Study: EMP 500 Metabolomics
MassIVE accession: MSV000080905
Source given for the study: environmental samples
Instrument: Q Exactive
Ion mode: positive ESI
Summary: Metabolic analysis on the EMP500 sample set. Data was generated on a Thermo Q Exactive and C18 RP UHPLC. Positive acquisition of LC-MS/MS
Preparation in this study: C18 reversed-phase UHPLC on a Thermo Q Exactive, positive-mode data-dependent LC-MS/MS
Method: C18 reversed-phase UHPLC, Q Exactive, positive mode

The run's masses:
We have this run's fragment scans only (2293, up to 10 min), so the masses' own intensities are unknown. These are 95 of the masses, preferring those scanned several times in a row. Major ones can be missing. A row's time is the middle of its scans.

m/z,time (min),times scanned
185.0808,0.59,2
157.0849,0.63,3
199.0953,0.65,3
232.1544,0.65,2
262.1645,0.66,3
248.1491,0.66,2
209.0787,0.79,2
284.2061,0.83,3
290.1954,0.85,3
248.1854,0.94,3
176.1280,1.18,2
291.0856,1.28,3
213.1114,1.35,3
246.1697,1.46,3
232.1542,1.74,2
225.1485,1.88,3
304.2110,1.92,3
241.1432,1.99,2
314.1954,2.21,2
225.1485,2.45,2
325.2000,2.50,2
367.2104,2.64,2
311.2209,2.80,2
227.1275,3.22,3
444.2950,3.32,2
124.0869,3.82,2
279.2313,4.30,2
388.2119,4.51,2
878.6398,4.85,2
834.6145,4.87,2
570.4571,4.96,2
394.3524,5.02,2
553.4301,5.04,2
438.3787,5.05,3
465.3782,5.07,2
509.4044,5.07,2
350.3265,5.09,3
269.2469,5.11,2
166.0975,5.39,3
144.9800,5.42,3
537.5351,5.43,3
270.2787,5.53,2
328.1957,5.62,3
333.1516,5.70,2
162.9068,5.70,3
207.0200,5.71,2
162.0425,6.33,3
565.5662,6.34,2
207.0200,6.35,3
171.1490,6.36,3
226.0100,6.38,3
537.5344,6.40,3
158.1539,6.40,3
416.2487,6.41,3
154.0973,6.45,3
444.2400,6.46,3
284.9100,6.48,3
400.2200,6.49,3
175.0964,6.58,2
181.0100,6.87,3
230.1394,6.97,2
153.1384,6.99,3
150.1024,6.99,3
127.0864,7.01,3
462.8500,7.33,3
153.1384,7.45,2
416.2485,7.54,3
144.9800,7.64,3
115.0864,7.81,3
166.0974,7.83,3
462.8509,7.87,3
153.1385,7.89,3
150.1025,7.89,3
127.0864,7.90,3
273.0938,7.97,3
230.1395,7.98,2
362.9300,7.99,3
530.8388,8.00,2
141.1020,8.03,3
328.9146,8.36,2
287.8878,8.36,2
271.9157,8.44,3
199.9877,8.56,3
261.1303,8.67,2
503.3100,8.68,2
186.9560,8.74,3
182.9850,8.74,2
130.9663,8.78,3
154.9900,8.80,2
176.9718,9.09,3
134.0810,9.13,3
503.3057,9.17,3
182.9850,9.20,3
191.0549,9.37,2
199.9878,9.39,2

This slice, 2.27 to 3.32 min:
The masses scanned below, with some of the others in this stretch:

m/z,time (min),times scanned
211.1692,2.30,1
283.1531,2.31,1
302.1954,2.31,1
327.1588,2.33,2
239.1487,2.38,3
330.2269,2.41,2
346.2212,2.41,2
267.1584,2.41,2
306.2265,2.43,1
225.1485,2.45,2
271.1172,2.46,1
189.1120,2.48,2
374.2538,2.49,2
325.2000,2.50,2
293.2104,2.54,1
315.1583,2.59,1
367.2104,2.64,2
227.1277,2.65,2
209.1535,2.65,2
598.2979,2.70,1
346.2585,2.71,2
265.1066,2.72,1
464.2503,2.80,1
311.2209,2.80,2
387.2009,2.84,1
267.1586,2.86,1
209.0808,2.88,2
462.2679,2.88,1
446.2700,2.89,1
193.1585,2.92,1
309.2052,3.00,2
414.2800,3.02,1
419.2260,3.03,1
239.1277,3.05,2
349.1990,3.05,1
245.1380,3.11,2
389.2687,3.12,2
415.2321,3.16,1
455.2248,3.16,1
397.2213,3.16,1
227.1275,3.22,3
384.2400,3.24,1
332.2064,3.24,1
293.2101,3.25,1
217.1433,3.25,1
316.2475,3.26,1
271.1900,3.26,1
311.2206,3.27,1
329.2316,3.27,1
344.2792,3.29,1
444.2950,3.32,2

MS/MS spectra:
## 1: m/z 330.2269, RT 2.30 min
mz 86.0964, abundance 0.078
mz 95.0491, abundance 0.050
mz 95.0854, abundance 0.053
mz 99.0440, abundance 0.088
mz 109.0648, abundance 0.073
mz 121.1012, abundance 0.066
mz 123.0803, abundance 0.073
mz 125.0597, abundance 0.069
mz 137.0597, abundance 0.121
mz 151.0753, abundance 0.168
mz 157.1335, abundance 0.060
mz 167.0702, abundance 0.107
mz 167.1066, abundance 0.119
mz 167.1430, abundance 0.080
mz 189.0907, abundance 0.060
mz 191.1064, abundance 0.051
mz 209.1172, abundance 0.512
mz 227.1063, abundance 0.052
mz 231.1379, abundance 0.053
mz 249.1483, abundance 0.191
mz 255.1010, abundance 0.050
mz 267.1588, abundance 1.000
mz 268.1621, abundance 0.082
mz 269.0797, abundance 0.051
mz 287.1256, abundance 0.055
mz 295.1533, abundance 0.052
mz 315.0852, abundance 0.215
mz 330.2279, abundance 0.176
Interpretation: C17H32NO5+; most likely C17H28O5 as [M+NH4]+. No structure assigned.
Peak formulas, by exact mass:
  95.0491 = C6H7O+
  95.0854 = C7H11+
  99.0440 = C5H7O2+
  109.0648 = C7H9O+
  121.1012 = C9H13+
  123.0803 = C8H11O+
  125.0597 = C7H9O2+
  137.0597 = C8H9O2+
  151.0753 = C9H11O2+
  167.0702 = C9H11O3+
  167.1066 = C10H15O2+
  167.1430 = C11H19O+
  231.1379 = C15H19O2+
  249.1483 = C15H21O3+
  267.1588 = C15H23O4+
  330.2279 = precursor
Chance of each structure for C17H28O5 [M+NH4]+:
  Arteether, CCOC1OC2OC3(C)CCC4C(C)CCC(C1C)C24OO3 0.22
  something else 0.78

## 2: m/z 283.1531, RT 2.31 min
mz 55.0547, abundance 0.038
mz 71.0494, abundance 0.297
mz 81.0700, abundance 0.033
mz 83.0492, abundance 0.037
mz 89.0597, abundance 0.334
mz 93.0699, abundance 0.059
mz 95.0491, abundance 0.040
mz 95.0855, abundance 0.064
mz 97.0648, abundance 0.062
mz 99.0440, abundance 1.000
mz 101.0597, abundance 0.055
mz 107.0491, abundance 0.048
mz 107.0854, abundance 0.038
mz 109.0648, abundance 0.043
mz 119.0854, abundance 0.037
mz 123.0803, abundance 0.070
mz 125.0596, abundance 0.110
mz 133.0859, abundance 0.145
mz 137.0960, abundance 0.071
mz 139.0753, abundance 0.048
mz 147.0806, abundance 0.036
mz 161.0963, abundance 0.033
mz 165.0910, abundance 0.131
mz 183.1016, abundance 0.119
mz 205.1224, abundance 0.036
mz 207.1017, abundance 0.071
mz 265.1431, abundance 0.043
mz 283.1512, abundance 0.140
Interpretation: Ion formula probably C15H23O5+. This scan alone may not settle the call.
Peak formulas, by exact mass:
  71.0494 = C4H7O+
  89.0597 = C4H9O2+
  93.0699 = C7H9+
  95.0491 = C6H7O+
  95.0855 = C7H11+
  97.0648 = C6H9O+
  99.0440 = C5H7O2+
  101.0597 = C5H9O2+
  107.0491 = C7H7O+
  109.0648 = C7H9O+
  123.0803 = C8H11O+
  125.0596 = C7H9O2+
  133.0859 = C6H13O3+
  137.0960 = C9H13O+
  139.0753 = C8H11O2+
  165.0910 = C10H13O2+
  183.1016 = C10H15O3+
  207.1017 = C12H15O3+
  265.1431 = C15H21O4+
  283.1512 = precursor

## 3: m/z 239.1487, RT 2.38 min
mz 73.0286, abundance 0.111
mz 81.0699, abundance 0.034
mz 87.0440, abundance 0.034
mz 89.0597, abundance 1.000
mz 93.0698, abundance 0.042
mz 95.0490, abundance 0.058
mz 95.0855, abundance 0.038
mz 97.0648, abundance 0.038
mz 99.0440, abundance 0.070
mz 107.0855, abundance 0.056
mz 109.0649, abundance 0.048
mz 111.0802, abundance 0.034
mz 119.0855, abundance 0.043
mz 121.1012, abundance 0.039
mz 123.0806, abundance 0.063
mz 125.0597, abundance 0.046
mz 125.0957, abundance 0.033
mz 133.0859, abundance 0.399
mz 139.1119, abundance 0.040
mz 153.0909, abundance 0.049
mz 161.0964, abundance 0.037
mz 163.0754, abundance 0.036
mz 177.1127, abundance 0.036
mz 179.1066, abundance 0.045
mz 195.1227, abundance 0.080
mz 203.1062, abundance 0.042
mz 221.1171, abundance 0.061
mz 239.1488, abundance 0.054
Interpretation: Likely pentaethylene glycol, OCCOCCOCCOCCOCCO (C10H22O6, [M+H]+). Class: Organooxygen compounds.
Peak formulas, by exact mass:
  73.0286 = C3H5O2+
  89.0597 = C4H9O2+
  93.0698 = C7H9+
  95.0490 = C6H7O+
  99.0440 = C5H7O2+
  107.0855 = C8H11+
  109.0649 = C7H9O+
  119.0855 = C9H11+
  123.0806 = C8H11O+
  125.0597 = C7H9O2+
  133.0859 = C6H13O3+
  139.1119 = C9H15O+
  153.0909 = C9H13O2+
  195.1227 = C8H19O5+
  239.1488 = precursor
Chance of each structure for C10H22O6 [M+H]+:
  pentaethylene glycol, OCCOCCOCCOCCOCCO 0.84
  something else 0.16

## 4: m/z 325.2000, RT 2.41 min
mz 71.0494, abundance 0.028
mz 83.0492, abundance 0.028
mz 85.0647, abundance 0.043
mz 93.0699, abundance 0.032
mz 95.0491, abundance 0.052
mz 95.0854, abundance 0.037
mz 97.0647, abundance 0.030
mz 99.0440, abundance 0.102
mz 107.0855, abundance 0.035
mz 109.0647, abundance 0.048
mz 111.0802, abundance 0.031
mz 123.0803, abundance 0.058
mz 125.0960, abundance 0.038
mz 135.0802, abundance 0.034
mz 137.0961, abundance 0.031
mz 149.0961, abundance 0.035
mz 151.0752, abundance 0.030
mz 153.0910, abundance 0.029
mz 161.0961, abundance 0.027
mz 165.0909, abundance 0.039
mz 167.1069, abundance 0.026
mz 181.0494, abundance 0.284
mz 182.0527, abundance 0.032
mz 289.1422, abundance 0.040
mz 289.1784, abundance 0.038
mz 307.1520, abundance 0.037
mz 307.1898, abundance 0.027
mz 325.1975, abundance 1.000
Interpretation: Tentative formulas, best first: C18H29O5+, score 0.85. Assuming C18H29O5+: assigned product ions: 307.1898 C18H27O4+, 289.1784 C18H25O3+, 181.0494 C9H9O4+, 167.1069 C10H15O2+, 165.0909 C10H13O2+, 161.0961 C11H13O+, 153.0910 C9H13O2+, 151.0752 C9H11O2+, 149.0961 C10H13O+, 137.0961 C9H13O+, 135.0802 C9H11O+, 125.0960 C8H13O+, 123.0803 C8H11O+, 111.0802 C7H11O+, 109.0647 C7H9O+, 107.0855 C8H11+, 99.0440 C5H7O2+, 97.0647 C6H9O+, 95.0854 C7H11+, 95.0491 C6H7O+, 93.0699 C7H9+, 85.0647 C5H9O+, 83.0492 C5H7O+, 71.0494 C4H7O+. Losses from the precursor: 2 H2O to 289.1784.

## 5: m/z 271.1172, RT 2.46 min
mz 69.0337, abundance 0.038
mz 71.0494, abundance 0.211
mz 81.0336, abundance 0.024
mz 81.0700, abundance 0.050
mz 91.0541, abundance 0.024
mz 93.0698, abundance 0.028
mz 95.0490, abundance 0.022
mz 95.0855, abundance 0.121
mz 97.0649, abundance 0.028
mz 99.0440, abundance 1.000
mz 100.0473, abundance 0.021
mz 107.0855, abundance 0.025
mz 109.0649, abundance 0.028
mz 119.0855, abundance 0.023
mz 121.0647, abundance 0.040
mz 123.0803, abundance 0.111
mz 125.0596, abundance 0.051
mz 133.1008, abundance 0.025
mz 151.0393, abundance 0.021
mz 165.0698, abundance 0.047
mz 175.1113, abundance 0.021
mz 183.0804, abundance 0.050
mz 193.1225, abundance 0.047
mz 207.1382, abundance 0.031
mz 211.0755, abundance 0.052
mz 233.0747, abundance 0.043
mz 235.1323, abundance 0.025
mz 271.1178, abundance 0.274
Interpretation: C13H19O6+; most likely C13H18O6 as [M+H]+. No structure assigned. This scan alone may not settle the call.
Peak formulas, by exact mass:
  71.0494 = C4H7O+
  81.0700 = C6H9+
  95.0855 = C7H11+
  99.0440 = C5H7O2+
  123.0803 = C8H11O+
  125.0596 = C7H9O2+
  193.1225 = C12H17O2+
  271.1178 = precursor
Chance of each structure for C13H18O6 [M+H]+:
  trimethyl hept-3-yne-1,1,7-tricarboxylate, COC(=O)CCCC#CCC(C(=O)OC)C(=O)OC 0.06
  CC=C1C(OC)OC=C(C(=O)OC)C1CC(=O)OC 0.05
  COC(=O)C12CC(=O)CC(CC(=O)C1)C2(OC)OC 0.04
  something else 0.85

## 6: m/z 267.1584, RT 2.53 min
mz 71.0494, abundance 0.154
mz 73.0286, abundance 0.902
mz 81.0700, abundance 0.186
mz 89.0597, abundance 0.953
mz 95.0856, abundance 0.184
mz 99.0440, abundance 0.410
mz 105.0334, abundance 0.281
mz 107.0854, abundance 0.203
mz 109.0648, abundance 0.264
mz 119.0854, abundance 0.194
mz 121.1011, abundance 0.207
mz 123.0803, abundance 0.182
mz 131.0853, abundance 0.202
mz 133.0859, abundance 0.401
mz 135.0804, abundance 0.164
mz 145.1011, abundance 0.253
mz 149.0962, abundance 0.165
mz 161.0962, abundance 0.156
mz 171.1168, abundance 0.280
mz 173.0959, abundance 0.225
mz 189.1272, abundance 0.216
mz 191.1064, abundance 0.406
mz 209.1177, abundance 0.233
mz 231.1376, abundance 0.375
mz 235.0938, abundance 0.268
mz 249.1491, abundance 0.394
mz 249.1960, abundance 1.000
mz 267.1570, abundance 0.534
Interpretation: C15H23O4+; most likely C15H22O4 as [M+H]+. No structure assigned.
Peak formulas, by exact mass:
  71.0494 = C4H7O+
  73.0286 = C3H5O2+
  81.0700 = C6H9+
  95.0856 = C7H11+
  99.0440 = C5H7O2+
  105.0334 = C7H5O+
  107.0854 = C8H11+
  109.0648 = C7H9O+
  119.0854 = C9H11+
  121.1011 = C9H13+
  123.0803 = C8H11O+
  131.0853 = C10H11+
  135.0804 = C9H11O+
  145.1011 = C11H13+
  149.0962 = C10H13O+
  161.0962 = C11H13O+
  171.1168 = C13H15+
  173.0959 = C12H13O+
  189.1272 = C13H17O+
  191.1064 = C12H15O2+
  209.1177 = C12H17O3+
  231.1376 = C15H19O2+
  249.1491 = C15H21O3+
  267.1570 = precursor

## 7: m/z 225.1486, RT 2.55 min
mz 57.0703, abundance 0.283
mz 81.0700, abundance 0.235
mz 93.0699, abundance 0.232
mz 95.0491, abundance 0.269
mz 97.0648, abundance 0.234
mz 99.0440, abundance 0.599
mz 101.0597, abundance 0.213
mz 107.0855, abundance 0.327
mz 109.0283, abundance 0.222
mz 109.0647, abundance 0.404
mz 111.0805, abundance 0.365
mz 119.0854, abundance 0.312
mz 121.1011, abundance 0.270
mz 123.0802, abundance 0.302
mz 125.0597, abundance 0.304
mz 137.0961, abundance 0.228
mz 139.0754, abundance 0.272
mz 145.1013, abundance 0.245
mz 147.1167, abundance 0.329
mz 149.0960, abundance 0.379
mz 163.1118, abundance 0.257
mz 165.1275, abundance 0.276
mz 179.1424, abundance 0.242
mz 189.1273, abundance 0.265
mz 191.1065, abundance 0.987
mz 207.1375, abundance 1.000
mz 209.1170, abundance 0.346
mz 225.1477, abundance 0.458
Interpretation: Losses from the precursor: H2O to 207.1375, 2 H2O to 189.1273, CH2O2 to 179.1424, C2H4O2 to 165.1275. Fragments with one fitting formula: 165.1275 C11H17O+, 163.1118 C11H15O+, 149.0960 C10H13O+, 147.1167 C11H15+, 137.0961 C9H13O+, 125.0597 C7H9O2+, 121.1011 C9H13+, 119.0854 C9H11+, 111.0805 C7H11O+, 109.0647 C7H9O+, 109.0283 C6H5O2+, 107.0855 C8H11+, 101.0597 C5H9O2+, 99.0440 C5H7O2+, 97.0648 C6H9O+, 95.0491 C6H7O+, 93.0699 C7H9+, 81.0700 C6H9+, 57.0703 C4H9+.

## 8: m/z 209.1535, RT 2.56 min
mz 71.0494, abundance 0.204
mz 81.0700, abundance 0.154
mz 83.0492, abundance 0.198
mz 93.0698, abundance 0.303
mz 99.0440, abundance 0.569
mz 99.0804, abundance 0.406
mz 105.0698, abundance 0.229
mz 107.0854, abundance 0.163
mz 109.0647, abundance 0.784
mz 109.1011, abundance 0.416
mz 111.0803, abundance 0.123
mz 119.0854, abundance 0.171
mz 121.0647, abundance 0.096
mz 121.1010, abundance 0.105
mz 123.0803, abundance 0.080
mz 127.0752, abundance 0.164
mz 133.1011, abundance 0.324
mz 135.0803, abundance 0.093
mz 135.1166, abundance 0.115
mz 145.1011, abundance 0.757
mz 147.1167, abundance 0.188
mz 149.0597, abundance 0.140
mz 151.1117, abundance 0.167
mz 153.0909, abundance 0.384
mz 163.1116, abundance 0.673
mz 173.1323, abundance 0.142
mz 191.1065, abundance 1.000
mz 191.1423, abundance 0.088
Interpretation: C13H21O2+; most likely C13H20O2 as [M+H]+. No structure assigned.
Peak formulas, by exact mass:
  71.0494 = C4H7O+
  81.0700 = C6H9+
  83.0492 = C5H7O+
  93.0698 = C7H9+
  99.0440 = C5H7O2+
  99.0804 = C6H11O+
  105.0698 = C8H9+
  107.0854 = C8H11+
  109.0647 = C7H9O+
  109.1011 = C8H13+
  111.0803 = C7H11O+
  119.0854 = C9H11+
  121.0647 = C8H9O+
  121.1010 = C9H13+
  123.0803 = C8H11O+
  127.0752 = C7H11O2+
  133.1011 = C10H13+
  135.0803 = C9H11O+
  135.1166 = C10H15+
  145.1011 = C11H13+
  147.1167 = C11H15+
  151.1117 = C10H15O+
  153.0909 = C9H13O2+
  163.1116 = C11H15O+
  173.1323 = C13H17+
  191.1423 = C13H19O+

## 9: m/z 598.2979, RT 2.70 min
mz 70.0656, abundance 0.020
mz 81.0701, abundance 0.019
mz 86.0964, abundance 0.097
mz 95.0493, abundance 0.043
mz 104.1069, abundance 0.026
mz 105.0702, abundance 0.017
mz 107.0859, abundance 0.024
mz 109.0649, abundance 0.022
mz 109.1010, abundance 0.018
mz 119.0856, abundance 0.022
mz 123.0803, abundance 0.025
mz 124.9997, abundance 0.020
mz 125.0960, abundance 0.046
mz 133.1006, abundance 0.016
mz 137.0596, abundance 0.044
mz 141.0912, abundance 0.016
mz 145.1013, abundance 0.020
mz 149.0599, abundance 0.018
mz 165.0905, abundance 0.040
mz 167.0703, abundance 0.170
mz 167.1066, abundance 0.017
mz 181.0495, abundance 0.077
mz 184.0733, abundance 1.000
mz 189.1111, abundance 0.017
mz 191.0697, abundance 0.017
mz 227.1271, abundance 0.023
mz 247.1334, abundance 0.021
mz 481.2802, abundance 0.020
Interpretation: Tentative formulas, best first: C26H49NO12P+, score 0.29. Fragments with one fitting formula: 86.0964 C5H12N+.

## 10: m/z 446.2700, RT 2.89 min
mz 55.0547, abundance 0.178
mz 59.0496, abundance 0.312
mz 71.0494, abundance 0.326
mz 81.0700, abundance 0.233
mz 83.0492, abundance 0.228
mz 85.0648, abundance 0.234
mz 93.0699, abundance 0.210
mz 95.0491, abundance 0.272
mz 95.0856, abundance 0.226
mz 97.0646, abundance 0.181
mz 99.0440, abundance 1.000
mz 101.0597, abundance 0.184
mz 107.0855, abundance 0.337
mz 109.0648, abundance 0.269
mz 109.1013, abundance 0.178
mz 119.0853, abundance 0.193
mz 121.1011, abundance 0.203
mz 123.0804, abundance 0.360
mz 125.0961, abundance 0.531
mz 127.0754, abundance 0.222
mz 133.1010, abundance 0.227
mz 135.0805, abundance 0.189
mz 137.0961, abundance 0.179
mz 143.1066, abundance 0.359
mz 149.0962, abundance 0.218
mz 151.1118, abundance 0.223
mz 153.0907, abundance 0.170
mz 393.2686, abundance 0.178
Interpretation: Tentative formulas, best first: C29H36NO3+, score 0.31. Fragments with one fitting formula: 151.1118 C10H15O+, 149.0962 C10H13O+, 143.1066 C8H15O2+, 137.0961 C9H13O+, 135.0805 C9H11O+, 133.1010 C10H13+, 127.0754 C7H11O2+, 125.0961 C8H13O+, 123.0804 C8H11O+, 121.1011 C9H13+, 119.0853 C9H11+, 109.1013 C8H13+, 109.0648 C7H9O+, 107.0855 C8H11+, 101.0597 C5H9O2+, 99.0440 C5H7O2+, 97.0646 C6H9O+, 95.0856 C7H11+, 95.0491 C6H7O+, 93.0699 C7H9+, 85.0648 C5H9O+, 83.0492 C5H7O+, 81.0700 C6H9+, 71.0494 C4H7O+, 59.0496 C3H7O+, 55.0547 C4H7+.

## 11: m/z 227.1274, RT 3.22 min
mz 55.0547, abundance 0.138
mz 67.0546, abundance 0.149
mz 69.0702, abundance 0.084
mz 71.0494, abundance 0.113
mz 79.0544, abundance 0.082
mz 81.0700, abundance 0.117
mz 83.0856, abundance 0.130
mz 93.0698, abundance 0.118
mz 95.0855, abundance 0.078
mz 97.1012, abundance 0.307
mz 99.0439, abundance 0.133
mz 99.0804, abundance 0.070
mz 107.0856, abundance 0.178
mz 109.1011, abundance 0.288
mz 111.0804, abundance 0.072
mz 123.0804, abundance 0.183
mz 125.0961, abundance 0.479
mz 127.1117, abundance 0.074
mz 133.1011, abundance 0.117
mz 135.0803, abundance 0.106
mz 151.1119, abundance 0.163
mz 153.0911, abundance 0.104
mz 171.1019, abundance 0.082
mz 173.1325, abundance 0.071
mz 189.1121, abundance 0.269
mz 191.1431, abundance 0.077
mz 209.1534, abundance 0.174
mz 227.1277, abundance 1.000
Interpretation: Ion formula C12H19O4+; adduct and structure open. Possibly formed in the source.
Peak formulas, by exact mass:
  55.0547 = C4H7+
  67.0546 = C5H7+
  69.0702 = C5H9+
  71.0494 = C4H7O+
  79.0544 = C6H7+
  81.0700 = C6H9+
  83.0856 = C6H11+
  93.0698 = C7H9+
  95.0855 = C7H11+
  97.1012 = C7H13+
  99.0439 = C5H7O2+
  99.0804 = C6H11O+
  107.0856 = C8H11+
  109.1011 = C8H13+
  111.0804 = C7H11O+
  123.0804 = C8H11O+
  125.0961 = C8H13O+
  127.1117 = C8H15O+
  133.1011 = C10H13+
  135.0803 = C9H11O+
  151.1119 = C10H15O+
  153.0911 = C9H13O2+
  171.1019 = C9H15O3+
  189.1121 = C9H17O4+
  227.1277 = precursor

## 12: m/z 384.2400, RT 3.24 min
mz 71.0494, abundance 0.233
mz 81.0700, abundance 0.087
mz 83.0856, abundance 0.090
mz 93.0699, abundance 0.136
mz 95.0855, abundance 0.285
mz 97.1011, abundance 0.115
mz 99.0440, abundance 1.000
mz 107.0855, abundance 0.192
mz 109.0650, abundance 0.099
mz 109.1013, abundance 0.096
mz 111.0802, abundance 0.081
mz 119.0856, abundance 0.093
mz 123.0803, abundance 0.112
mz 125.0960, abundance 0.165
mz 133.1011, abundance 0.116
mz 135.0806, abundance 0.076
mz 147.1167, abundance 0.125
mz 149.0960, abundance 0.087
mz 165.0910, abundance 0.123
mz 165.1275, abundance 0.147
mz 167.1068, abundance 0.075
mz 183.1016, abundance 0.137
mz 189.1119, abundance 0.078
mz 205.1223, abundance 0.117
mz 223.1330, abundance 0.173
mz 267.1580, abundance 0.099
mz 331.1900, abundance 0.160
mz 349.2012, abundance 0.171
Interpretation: C20H34NO6+; most likely C20H30O6 as [M+NH4]+. No structure assigned.
Peak formulas, by exact mass:
  71.0494 = C4H7O+
  81.0700 = C6H9+
  83.0856 = C6H11+
  93.0699 = C7H9+
  95.0855 = C7H11+
  97.1011 = C7H13+
  99.0440 = C5H7O2+
  107.0855 = C8H11+
  109.0650 = C7H9O+
  109.1013 = C8H13+
  111.0802 = C7H11O+
  119.0856 = C9H11+
  123.0803 = C8H11O+
  125.0960 = C8H13O+
  133.1011 = C10H13+
  135.0806 = C9H11O+
  147.1167 = C11H15+
  149.0960 = C10H13O+
  165.0910 = C10H13O2+
  165.1275 = C11H17O+
  167.1068 = C10H15O2+
  183.1016 = C10H15O3+
  189.1119 = C9H17O4+
  205.1223 = C13H17O2+
  223.1330 = C13H19O3+
  267.1580 = C15H23O4+
  331.1900 = C20H27O4+
  349.2012 = C20H29O5+

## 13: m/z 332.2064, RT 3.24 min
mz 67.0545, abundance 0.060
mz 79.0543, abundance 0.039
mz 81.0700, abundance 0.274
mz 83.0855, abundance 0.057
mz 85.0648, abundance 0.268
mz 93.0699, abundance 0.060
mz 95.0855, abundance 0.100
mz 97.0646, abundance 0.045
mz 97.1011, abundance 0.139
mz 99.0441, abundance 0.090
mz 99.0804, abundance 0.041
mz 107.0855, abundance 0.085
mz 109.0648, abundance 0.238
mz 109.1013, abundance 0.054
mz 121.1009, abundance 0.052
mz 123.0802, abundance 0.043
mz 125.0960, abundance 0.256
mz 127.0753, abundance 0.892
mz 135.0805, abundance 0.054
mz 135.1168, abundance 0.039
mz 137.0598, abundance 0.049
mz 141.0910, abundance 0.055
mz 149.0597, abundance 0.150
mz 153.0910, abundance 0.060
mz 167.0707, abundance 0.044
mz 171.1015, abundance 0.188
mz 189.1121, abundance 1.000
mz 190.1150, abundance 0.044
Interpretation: C16H30NO6+; most likely C16H26O6 as [M+NH4]+. No structure assigned.
Peak formulas, by exact mass:
  67.0545 = C5H7+
  81.0700 = C6H9+
  83.0855 = C6H11+
  85.0648 = C5H9O+
  93.0699 = C7H9+
  95.0855 = C7H11+
  97.0646 = C6H9O+
  97.1011 = C7H13+
  99.0441 = C5H7O2+
  99.0804 = C6H11O+
  107.0855 = C8H11+
  109.0648 = C7H9O+
  109.1013 = C8H13+
  121.1009 = C9H13+
  123.0802 = C8H11O+
  125.0960 = C8H13O+
  127.0753 = C7H11O2+
  135.0805 = C9H11O+
  137.0598 = C8H9O2+
  141.0910 = C8H13O2+
  149.0597 = C9H9O2+
  153.0910 = C9H13O2+
  167.0707 = C9H11O3+
  171.1015 = C9H15O3+
  189.1121 = C9H17O4+

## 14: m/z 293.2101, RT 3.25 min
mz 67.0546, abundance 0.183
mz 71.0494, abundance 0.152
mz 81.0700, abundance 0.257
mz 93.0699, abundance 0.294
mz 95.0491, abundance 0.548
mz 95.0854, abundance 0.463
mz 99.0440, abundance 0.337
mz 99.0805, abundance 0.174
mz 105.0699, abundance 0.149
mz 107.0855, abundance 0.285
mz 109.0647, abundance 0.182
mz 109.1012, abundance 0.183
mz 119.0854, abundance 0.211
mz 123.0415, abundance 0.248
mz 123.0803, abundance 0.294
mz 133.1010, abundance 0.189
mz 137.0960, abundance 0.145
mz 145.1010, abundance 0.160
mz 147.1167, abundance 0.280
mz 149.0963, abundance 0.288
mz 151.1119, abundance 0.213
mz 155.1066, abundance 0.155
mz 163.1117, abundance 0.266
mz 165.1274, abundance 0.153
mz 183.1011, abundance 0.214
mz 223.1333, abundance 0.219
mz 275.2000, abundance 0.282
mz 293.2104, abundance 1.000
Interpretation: Ion formula C18H29O3+; adduct and structure open.
Peak formulas, by exact mass:
  67.0546 = C5H7+
  71.0494 = C4H7O+
  81.0700 = C6H9+
  93.0699 = C7H9+
  95.0491 = C6H7O+
  95.0854 = C7H11+
  99.0440 = C5H7O2+
  99.0805 = C6H11O+
  105.0699 = C8H9+
  107.0855 = C8H11+
  109.0647 = C7H9O+
  109.1012 = C8H13+
  119.0854 = C9H11+
  123.0803 = C8H11O+
  133.1010 = C10H13+
  137.0960 = C9H13O+
  145.1010 = C11H13+
  147.1167 = C11H15+
  149.0963 = C10H13O+
  151.1119 = C10H15O+
  155.1066 = C9H15O2+
  163.1117 = C11H15O+
  165.1274 = C11H17O+
  183.1011 = C10H15O3+
  223.1333 = C13H19O3+
  275.2000 = C18H27O2+
  293.2104 = precursor

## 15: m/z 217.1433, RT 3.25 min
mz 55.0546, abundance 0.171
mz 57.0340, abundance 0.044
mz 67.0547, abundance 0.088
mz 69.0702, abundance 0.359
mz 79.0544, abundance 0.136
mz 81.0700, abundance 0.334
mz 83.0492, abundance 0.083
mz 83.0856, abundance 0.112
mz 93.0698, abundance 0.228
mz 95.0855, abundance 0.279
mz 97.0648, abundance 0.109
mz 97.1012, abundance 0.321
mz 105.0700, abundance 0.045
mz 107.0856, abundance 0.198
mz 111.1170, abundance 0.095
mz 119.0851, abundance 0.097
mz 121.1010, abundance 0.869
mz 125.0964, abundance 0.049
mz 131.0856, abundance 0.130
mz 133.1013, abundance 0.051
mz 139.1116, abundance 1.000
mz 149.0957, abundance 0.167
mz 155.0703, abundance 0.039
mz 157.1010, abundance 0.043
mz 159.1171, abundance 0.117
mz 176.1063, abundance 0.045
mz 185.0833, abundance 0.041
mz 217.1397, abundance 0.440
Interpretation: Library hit: 10-Methoxy-10-oxodecanoic acid; C11H20O4; [M+H]+; COC(=O)CCCCCCCCC(=O)O. Lipid shorthand: FA 10:1;O2 methyl ester.
Peak formulas, by exact mass:
  55.0546 = C4H7+
  57.0340 = C3H5O+
  67.0547 = C5H7+
  69.0702 = C5H9+
  79.0544 = C6H7+
  81.0700 = C6H9+
  83.0492 = C5H7O+
  83.0856 = C6H11+
  93.0698 = C7H9+
  95.0855 = C7H11+
  97.0648 = C6H9O+
  97.1012 = C7H13+
  105.0700 = C8H9+
  107.0856 = C8H11+
  111.1170 = C8H15+
  119.0851 = C9H11+
  121.1010 = C9H13+
  131.0856 = C10H11+
  139.1116 = C9H15O+
  149.0957 = C10H13O+

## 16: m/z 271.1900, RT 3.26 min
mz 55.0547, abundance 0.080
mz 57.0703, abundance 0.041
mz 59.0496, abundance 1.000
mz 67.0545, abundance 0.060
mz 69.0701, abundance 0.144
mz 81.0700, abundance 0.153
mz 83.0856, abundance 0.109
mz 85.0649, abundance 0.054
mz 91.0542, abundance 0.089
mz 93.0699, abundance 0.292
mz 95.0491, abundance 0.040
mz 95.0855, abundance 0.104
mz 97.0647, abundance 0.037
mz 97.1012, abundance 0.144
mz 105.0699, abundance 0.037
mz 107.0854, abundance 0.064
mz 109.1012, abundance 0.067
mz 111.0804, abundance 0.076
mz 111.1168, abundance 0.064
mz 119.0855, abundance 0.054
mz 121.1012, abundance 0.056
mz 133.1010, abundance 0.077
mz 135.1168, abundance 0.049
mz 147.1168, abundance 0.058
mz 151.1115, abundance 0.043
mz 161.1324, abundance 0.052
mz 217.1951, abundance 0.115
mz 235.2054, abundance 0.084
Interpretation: C15H27O4+; most likely C15H26O4 as [M+H]+. No structure assigned.
Peak formulas, by exact mass:
  55.0547 = C4H7+
  57.0703 = C4H9+
  59.0496 = C3H7O+
  67.0545 = C5H7+
  69.0701 = C5H9+
  81.0700 = C6H9+
  83.0856 = C6H11+
  85.0649 = C5H9O+
  91.0542 = C7H7+
  93.0699 = C7H9+
  95.0855 = C7H11+
  97.1012 = C7H13+
  107.0854 = C8H11+
  109.1012 = C8H13+
  111.0804 = C7H11O+
  111.1168 = C8H15+
  119.0855 = C9H11+
  121.1012 = C9H13+
  133.1010 = C10H13+
  135.1168 = C10H15+
  147.1168 = C11H15+
  151.1115 = C10H15O+
  161.1324 = C12H17+

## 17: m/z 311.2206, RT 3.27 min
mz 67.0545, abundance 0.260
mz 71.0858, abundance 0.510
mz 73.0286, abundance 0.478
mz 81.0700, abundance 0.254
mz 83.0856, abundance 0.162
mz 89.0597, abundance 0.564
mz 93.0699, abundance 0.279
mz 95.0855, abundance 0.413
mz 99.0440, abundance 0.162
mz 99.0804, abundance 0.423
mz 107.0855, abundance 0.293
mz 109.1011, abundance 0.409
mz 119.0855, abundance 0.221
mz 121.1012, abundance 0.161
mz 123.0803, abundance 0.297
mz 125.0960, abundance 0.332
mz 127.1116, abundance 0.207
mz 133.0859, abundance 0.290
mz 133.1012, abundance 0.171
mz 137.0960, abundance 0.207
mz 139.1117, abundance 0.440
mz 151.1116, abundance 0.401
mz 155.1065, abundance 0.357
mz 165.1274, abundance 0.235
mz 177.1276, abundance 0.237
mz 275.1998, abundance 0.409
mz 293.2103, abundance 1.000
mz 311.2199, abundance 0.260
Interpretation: Ion formula C18H31O4+; adduct and structure open.
Peak formulas, by exact mass:
  67.0545 = C5H7+
  71.0858 = C5H11+
  73.0286 = C3H5O2+
  81.0700 = C6H9+
  83.0856 = C6H11+
  93.0699 = C7H9+
  95.0855 = C7H11+
  99.0440 = C5H7O2+
  99.0804 = C6H11O+
  107.0855 = C8H11+
  109.1011 = C8H13+
  119.0855 = C9H11+
  121.1012 = C9H13+
  123.0803 = C8H11O+
  125.0960 = C8H13O+
  127.1116 = C8H15O+
  133.1012 = C10H13+
  137.0960 = C9H13O+
  139.1117 = C9H15O+
  151.1116 = C10H15O+
  155.1065 = C9H15O2+
  165.1274 = C11H17O+
  177.1276 = C12H17O+
  275.1998 = C18H27O2+
  293.2103 = C18H29O3+
  311.2199 = precursor

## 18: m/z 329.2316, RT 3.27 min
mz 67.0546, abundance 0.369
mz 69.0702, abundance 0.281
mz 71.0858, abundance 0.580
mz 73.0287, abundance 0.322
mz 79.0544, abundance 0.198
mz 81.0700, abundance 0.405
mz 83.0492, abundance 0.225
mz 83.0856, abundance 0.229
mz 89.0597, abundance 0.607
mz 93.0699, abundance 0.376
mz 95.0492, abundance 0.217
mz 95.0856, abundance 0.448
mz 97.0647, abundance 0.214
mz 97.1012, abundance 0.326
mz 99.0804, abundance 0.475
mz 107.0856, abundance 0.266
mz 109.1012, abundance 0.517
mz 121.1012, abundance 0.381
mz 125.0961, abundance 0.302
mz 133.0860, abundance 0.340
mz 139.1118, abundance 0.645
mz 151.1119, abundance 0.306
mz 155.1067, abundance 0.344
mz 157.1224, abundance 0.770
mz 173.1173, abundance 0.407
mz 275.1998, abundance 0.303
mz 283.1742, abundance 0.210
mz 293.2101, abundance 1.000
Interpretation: C18H33O5+; most likely C18H32O5 as [M+H]+. No structure assigned.
Peak formulas, by exact mass:
  67.0546 = C5H7+
  69.0702 = C5H9+
  71.0858 = C5H11+
  73.0287 = C3H5O2+
  79.0544 = C6H7+
  81.0700 = C6H9+
  83.0492 = C5H7O+
  83.0856 = C6H11+
  93.0699 = C7H9+
  95.0492 = C6H7O+
  95.0856 = C7H11+
  97.0647 = C6H9O+
  97.1012 = C7H13+
  99.0804 = C6H11O+
  107.0856 = C8H11+
  109.1012 = C8H13+
  121.1012 = C9H13+
  125.0961 = C8H13O+
  139.1118 = C9H15O+
  151.1119 = C10H15O+
  155.1067 = C9H15O2+
  157.1224 = C9H17O2+
  173.1173 = C9H17O3+
  275.1998 = C18H27O2+
  293.2101 = C18H29O3+

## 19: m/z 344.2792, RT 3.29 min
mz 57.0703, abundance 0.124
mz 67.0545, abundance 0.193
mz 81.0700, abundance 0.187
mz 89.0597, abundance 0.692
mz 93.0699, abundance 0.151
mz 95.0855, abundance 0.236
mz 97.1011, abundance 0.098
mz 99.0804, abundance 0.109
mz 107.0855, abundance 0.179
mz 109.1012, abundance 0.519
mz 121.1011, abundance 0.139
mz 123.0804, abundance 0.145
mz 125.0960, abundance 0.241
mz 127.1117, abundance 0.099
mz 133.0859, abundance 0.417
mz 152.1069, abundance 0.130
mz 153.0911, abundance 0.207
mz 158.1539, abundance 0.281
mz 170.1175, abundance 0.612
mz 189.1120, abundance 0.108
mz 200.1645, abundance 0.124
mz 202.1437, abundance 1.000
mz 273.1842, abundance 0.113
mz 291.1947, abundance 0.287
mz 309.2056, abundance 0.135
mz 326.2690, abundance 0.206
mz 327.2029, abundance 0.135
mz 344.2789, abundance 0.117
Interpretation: Ion formula C19H38NO4+; adduct and structure open.
Peak formulas, by exact mass:
  57.0703 = C4H9+
  67.0545 = C5H7+
  81.0700 = C6H9+
  93.0699 = C7H9+
  95.0855 = C7H11+
  97.1011 = C7H13+
  99.0804 = C6H11O+
  107.0855 = C8H11+
  109.1012 = C8H13+
  121.1011 = C9H13+
  123.0804 = C8H11O+
  125.0960 = C8H13O+
  127.1117 = C8H15O+
  152.1069 = C9H14NO+
  153.0911 = C9H13O2+
  158.1539 = C9H20NO+
  170.1175 = C9H16NO2+
  189.1120 = C9H17O4+
  200.1645 = C11H22NO2+
  202.1437 = C10H20NO3+
  326.2690 = C19H36NO3+
  344.2789 = precursor

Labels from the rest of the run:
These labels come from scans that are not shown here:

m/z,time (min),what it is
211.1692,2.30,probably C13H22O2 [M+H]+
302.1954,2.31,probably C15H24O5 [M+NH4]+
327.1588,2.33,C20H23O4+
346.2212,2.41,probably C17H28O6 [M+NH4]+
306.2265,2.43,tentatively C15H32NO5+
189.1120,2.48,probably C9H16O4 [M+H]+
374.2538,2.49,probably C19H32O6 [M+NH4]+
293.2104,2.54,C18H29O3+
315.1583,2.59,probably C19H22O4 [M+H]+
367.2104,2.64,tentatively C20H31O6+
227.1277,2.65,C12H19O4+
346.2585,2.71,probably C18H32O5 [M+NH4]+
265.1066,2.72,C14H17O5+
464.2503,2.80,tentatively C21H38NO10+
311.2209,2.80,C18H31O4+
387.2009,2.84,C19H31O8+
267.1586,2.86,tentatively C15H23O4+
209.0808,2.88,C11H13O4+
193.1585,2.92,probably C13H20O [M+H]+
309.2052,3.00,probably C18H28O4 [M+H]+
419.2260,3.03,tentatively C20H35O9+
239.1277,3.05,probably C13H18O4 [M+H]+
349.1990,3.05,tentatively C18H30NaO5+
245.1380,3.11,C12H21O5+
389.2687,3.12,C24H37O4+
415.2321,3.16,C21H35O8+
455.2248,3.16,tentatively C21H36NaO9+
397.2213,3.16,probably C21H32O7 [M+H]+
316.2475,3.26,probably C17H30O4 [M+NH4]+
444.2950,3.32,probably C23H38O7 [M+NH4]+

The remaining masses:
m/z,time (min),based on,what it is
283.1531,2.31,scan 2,tentatively C15H23O5+
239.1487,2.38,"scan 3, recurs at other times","likely pentaethylene glycol, C10H22O6 [M+H]+, usually a lab contaminant (perhaps background, or a peak's tail)"
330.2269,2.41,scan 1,probably C17H28O5 [M+NH4]+
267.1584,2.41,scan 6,probably C15H22O4 [M+H]+
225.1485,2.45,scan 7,no label
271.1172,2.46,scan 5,probably C13H18O6 [M+H]+
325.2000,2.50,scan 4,no label
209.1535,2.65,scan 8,probably C13H20O2 [M+H]+
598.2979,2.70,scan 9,no label
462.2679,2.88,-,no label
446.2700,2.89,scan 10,no label
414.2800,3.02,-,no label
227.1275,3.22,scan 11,C12H19O4+
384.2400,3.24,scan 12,probably C20H30O6 [M+NH4]+
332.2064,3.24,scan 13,probably C16H26O6 [M+NH4]+
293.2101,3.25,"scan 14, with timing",probably [M+H-2H2O]+ of the molecule that gives 329.2316 (C18H32O5)
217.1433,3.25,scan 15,"putatively 10-Methoxy-10-oxodecanoic acid, C11H20O4 [M+H]+, usually a lab contaminant"
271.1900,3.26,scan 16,probably C15H26O4 [M+H]+
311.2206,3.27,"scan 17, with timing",probably [M+H-H2O]+ of the molecule that gives 329.2316 (C18H32O5)
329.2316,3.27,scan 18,probably C18H32O5 [M+H]+
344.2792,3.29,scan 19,C19H38NO4+

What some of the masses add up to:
- At 3.27 min, 3 masses probably come from one molecule, C18H32O5: 329.2316 [M+H]+, 311.2206 [M+H-H2O]+ and 293.2101 [M+H-2H2O]+.